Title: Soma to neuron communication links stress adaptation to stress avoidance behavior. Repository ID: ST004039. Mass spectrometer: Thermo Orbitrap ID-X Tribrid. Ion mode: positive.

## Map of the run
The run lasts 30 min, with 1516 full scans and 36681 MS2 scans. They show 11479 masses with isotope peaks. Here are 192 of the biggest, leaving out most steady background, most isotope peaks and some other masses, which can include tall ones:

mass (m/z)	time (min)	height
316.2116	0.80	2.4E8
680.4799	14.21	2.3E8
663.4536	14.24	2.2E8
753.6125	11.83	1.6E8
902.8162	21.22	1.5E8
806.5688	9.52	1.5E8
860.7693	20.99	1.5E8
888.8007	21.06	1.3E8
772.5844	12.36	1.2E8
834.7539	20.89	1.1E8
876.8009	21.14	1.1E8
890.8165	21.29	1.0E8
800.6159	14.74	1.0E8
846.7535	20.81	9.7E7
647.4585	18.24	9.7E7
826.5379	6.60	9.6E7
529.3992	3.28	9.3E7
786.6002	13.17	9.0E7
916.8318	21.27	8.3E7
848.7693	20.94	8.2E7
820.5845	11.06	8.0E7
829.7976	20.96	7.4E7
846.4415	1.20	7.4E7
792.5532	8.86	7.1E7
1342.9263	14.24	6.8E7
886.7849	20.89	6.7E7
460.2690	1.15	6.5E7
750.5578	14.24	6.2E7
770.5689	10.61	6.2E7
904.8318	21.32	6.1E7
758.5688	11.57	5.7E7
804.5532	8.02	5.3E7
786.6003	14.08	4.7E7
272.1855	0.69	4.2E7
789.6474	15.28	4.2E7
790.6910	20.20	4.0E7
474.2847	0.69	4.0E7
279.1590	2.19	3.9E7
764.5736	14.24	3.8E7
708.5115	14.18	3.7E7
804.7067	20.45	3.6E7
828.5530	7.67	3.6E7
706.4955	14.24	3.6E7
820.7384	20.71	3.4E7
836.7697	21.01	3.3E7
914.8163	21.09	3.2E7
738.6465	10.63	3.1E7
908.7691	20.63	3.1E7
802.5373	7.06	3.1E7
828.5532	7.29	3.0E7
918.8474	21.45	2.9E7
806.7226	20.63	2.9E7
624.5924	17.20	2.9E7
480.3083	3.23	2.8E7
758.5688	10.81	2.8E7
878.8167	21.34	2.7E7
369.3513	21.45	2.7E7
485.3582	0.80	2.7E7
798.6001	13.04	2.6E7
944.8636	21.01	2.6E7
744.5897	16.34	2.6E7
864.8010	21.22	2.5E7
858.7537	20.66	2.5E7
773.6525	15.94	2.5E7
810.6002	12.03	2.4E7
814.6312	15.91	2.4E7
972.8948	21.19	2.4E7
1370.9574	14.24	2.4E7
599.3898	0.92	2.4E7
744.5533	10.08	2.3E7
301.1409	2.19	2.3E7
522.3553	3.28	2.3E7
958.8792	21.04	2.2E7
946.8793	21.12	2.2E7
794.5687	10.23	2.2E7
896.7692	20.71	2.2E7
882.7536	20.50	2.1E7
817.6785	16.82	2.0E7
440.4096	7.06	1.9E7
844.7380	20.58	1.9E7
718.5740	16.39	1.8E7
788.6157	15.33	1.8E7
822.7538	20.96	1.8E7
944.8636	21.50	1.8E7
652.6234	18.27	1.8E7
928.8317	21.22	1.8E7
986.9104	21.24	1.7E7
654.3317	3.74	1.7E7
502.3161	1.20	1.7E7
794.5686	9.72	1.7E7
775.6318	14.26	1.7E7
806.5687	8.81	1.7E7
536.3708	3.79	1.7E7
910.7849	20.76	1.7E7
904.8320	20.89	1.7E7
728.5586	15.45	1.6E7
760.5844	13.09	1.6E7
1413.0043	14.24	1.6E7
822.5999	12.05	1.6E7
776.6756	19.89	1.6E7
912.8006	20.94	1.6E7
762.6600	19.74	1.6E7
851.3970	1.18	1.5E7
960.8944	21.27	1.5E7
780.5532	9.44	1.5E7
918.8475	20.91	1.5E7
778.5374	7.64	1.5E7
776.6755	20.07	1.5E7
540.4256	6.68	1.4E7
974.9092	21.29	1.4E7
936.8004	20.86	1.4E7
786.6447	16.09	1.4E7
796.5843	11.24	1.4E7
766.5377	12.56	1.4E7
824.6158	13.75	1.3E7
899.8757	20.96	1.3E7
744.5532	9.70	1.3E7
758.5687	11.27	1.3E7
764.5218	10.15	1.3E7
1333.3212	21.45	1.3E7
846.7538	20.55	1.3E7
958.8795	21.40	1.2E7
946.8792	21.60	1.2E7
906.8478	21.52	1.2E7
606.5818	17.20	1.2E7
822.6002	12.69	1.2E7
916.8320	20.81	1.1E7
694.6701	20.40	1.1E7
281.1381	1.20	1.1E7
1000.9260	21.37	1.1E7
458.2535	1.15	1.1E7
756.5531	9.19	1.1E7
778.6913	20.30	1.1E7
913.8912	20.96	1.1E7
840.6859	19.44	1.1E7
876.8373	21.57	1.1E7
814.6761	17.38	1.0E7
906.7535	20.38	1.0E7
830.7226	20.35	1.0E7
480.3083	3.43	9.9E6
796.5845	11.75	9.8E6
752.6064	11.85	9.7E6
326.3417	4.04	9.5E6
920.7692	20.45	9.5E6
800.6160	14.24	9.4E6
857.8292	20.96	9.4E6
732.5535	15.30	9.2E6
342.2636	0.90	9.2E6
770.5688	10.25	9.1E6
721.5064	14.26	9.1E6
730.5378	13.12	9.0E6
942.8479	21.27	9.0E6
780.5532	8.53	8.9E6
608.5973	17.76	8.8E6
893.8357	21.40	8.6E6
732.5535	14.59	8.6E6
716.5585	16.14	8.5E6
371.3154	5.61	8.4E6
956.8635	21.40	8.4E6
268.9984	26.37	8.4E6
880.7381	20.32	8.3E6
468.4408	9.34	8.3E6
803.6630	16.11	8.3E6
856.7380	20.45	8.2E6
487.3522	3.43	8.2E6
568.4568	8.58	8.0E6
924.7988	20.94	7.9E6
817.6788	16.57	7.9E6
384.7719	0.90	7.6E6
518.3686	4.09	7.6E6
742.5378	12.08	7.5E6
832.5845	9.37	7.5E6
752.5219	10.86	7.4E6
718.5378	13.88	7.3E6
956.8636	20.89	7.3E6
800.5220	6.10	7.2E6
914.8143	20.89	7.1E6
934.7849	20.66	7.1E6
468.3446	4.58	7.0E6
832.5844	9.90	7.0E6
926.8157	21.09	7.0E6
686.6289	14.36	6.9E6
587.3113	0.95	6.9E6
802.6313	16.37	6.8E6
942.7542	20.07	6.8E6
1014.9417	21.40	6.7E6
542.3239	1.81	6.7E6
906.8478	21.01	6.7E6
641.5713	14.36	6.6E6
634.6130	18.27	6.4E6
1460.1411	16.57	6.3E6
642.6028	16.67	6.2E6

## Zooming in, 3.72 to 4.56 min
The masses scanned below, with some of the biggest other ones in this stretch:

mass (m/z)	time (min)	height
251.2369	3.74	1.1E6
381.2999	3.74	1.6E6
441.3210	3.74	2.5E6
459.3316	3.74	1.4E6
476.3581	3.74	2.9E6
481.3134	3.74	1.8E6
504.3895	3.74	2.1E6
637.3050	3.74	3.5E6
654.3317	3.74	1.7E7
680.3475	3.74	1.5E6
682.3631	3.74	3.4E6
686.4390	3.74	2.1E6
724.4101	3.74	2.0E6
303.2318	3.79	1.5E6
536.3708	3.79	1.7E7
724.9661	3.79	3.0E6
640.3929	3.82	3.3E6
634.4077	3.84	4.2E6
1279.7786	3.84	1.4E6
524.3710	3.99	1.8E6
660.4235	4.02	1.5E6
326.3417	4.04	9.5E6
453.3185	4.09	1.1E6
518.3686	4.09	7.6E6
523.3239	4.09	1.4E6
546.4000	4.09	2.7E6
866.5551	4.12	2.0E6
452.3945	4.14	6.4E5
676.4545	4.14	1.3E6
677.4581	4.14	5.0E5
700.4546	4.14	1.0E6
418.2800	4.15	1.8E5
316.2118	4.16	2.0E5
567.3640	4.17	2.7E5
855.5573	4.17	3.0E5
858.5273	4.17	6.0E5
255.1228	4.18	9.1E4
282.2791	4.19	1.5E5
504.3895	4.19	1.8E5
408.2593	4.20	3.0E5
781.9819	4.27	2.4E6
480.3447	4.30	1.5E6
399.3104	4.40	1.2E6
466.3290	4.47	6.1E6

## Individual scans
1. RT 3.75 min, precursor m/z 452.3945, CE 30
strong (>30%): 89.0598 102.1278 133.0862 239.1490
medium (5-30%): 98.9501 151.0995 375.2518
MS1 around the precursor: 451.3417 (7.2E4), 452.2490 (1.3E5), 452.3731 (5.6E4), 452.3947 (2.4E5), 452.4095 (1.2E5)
Ion formula probably C24H54NO6+. Estimated probability 0.85. The spectrum may be mixed.
Peaks:
239.1490 C10H23O6+
151.0995 C9H13NO+•

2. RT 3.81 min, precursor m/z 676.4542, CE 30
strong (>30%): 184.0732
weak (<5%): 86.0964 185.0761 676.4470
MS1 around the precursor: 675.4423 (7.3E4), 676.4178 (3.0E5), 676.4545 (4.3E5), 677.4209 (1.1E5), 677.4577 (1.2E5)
Ion formula probably C35H67NO9P+.
Peaks:
676.4470 precursor
184.0732 C5H15NO4P+

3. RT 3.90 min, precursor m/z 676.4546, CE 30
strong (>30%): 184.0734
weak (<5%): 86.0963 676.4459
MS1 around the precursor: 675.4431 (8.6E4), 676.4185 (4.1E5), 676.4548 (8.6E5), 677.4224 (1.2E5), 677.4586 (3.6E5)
Ion formula probably C35H67NO9P+.
Peaks:
676.4459 precursor
184.0734 C5H15NO4P+

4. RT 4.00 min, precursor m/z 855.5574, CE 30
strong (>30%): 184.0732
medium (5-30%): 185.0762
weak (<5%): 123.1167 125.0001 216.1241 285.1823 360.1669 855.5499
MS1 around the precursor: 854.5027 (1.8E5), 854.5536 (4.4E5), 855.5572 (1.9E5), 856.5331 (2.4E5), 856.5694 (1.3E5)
Ion formula probably C46H81NO11P+. What was isolated is the M+1 isotope of that ion. Estimated probability 0.70.

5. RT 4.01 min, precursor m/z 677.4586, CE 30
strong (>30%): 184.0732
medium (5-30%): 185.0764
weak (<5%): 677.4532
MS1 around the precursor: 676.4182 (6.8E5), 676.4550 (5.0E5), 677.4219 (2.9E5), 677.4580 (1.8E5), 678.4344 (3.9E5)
Probably PS O-29:2, C35H66NO9P, as [M+H]+. What was isolated is the M+1 isotope of that ion. Estimated probability 0.81. The spectrum may be mixed.

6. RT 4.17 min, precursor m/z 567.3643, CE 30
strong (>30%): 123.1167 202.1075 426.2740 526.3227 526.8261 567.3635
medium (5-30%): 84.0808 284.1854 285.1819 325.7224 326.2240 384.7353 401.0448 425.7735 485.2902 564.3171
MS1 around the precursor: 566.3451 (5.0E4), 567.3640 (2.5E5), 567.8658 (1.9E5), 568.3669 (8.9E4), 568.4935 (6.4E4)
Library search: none. Formula candidates: C30H51N2O8+ 0.13. Small ions: 123.1167 C9H15+, 84.0808 C5H10N+. Commonly read as 84.0808 (lysine or pipecolate immonium), though other structures fit.

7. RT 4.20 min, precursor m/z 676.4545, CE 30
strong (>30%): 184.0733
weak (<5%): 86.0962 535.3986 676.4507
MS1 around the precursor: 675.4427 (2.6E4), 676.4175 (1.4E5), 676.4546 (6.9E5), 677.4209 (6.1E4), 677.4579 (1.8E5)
C35H67NO9P+; most likely C35H66NO9P as [M+H]+. No structure assigned. Estimated probability 0.87. Class: Glycerophospholipids.
Peaks:
676.4507 precursor
184.0733 C5H15NO4P+

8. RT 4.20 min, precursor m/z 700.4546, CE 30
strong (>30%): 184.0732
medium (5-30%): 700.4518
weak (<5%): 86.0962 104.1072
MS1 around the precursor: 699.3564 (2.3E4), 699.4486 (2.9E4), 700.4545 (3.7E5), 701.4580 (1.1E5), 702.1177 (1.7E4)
Probably PS 31:2, C37H68NO10P, as [M+H-H2O]+. This scan alone may not settle the call. Estimated probability 0.77.
Peaks:
700.4518 precursor
184.0732 C5H15NO4P+

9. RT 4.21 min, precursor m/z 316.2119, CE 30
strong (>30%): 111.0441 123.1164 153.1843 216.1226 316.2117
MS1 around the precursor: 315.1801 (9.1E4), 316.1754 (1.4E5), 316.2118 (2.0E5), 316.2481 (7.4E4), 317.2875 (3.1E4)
Ion formula probably C16H30NO5+. Estimated probability 0.79. The spectrum may be mixed.
Peaks:
316.2117 precursor
216.1226 C10H18NO4+
123.1164 C9H15+
111.0441 C6H7O2+
Ranked candidates for C16H29NO5 [M+H]+:
COC(=O)CCC(=O)OCCN1C(C)(C)CC(O)CC1(C)C: 0.35
none of these: 0.65

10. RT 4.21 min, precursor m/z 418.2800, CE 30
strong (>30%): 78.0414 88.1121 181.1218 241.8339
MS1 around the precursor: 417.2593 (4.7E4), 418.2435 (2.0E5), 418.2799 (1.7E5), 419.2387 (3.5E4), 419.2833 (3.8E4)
Composition C21H40NO7+; not identified further. This scan alone may not settle the call. Estimated probability 0.90. The spectrum may be mixed.
Peaks:
181.1218 C11H17O2+
88.1121 C5H14N+

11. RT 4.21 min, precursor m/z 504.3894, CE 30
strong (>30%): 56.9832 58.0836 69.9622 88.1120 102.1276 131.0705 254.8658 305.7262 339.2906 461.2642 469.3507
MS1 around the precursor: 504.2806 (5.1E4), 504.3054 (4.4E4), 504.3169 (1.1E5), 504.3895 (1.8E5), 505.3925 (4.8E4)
Composition C27H54NO7+; not identified further. Estimated probability 0.99.
Peaks:
469.3507 C27H49O6+
339.2906 C24H37N+•
131.0705 C6H11O3+

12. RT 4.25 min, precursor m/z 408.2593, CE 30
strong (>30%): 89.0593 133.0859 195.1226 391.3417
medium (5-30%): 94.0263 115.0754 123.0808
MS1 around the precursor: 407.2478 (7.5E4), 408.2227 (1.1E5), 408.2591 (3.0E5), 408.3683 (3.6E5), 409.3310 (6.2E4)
Ion formula probably C19H38NO8+. Estimated probability 0.54. The spectrum may be mixed.
Peaks:
195.1226 C8H19O5+
133.0859 C6H13O3+
123.0808 C8H11O+
115.0754 C6H11O2+
89.0593 C4H9O2+
Ranked candidates for C19H37NO8 [M+H]+:
C#CCOCCOCCOCCOCCOCCOCCOCCOCCN: 0.10
none of these: 0.90

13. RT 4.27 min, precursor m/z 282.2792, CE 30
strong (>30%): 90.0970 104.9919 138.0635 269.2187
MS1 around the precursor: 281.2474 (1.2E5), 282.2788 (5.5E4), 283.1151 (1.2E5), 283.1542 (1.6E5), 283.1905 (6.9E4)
Ion formula probably C18H36NO+. This scan alone may not settle the call. Much of the strong signal is not assigned to this ion.

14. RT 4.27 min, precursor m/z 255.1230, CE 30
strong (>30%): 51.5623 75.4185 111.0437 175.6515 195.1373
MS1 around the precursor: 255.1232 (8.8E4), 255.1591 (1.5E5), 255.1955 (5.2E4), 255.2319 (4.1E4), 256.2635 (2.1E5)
Ion formula probably C13H19O5+. This ion alone may not settle the call. Estimated probability 0.54. The spectrum may be mixed.
Peaks:
111.0437 C6H7O2+

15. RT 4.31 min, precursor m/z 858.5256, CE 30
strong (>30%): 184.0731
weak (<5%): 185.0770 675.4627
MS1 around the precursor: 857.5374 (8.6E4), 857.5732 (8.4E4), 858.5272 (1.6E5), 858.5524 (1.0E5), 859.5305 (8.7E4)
Composition C46H78NNaO10P+; not identified further. Estimated probability 0.94. Class: Glycerophospholipids. This ion alone may not settle the call.

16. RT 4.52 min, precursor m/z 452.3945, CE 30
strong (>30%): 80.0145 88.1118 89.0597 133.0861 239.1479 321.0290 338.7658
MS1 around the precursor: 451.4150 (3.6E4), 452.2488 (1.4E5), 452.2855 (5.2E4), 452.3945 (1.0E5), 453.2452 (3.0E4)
Ion formula probably C24H54NO6+. Estimated probability 0.80. Class: Organooxygen compounds. The spectrum may be mixed.
Peaks:
239.1479 C10H23O6+

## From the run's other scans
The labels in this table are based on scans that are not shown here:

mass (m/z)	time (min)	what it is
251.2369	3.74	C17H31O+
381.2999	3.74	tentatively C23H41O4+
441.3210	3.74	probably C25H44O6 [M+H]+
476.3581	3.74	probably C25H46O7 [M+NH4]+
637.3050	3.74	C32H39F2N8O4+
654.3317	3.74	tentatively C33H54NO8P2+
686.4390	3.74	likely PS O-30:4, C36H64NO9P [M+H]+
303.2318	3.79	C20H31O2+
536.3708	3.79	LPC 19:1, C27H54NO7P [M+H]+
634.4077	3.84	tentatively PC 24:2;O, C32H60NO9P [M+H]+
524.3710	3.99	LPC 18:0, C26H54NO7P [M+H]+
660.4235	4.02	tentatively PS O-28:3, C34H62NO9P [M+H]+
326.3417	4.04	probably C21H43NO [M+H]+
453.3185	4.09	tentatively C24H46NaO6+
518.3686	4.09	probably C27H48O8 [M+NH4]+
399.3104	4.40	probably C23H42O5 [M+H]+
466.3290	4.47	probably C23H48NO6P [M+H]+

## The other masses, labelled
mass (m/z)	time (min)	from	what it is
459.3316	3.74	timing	probably [M+H]+ of the molecule that gives 476.3581 (C25H46O7)
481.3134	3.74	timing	probably [M+Na]+ of the molecule that gives 476.3581 (C25H46O7)
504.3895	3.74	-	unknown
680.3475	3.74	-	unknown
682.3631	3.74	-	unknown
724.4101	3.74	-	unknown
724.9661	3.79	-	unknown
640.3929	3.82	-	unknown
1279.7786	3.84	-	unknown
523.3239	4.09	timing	probably [M+Na]+ of the molecule that gives 518.3686 (C27H48O8)
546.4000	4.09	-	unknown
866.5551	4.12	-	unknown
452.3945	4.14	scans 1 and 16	tentatively C24H54NO6+ (the spectrum may be mixed)
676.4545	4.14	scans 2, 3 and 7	probably C35H66NO9P [M+H]+
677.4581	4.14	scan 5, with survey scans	probably an isotope peak of 676.4545
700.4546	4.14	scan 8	likely PS 31:2, C37H68NO10P [M+H-H2O]+
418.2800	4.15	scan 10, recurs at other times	probably C21H40NO7+ (the spectrum may be mixed) (perhaps background, or a peak's tail)
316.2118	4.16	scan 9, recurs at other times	tentatively C16H30NO5+ (the spectrum may be mixed) (perhaps background, or a peak's tail)
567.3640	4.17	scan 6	unknown
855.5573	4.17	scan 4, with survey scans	probably an isotope peak of 854.5539
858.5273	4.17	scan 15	probably C46H78NNaO10P+
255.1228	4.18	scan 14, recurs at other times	tentatively C13H19O5+ (the spectrum may be mixed) (perhaps background, or a peak's tail)
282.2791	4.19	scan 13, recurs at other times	tentatively C18H36NO+ (the spectrum may be mixed) (perhaps background, or a peak's tail)
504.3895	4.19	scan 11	C27H54NO7+
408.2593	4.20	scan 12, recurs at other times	tentatively C19H38NO8+ (the spectrum may be mixed) (perhaps background, or a peak's tail)
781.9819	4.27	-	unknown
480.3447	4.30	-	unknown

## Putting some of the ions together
- At 3.74 min, 3 masses probably come from one molecule, C25H46O7: 476.3581 [M+NH4]+, 459.3316 [M+H]+ and 481.3134 [M+Na]+.
- At 4.09 min, 2 masses probably come from one molecule, C27H48O8: 518.3686 [M+NH4]+ and 523.3239 [M+Na]+.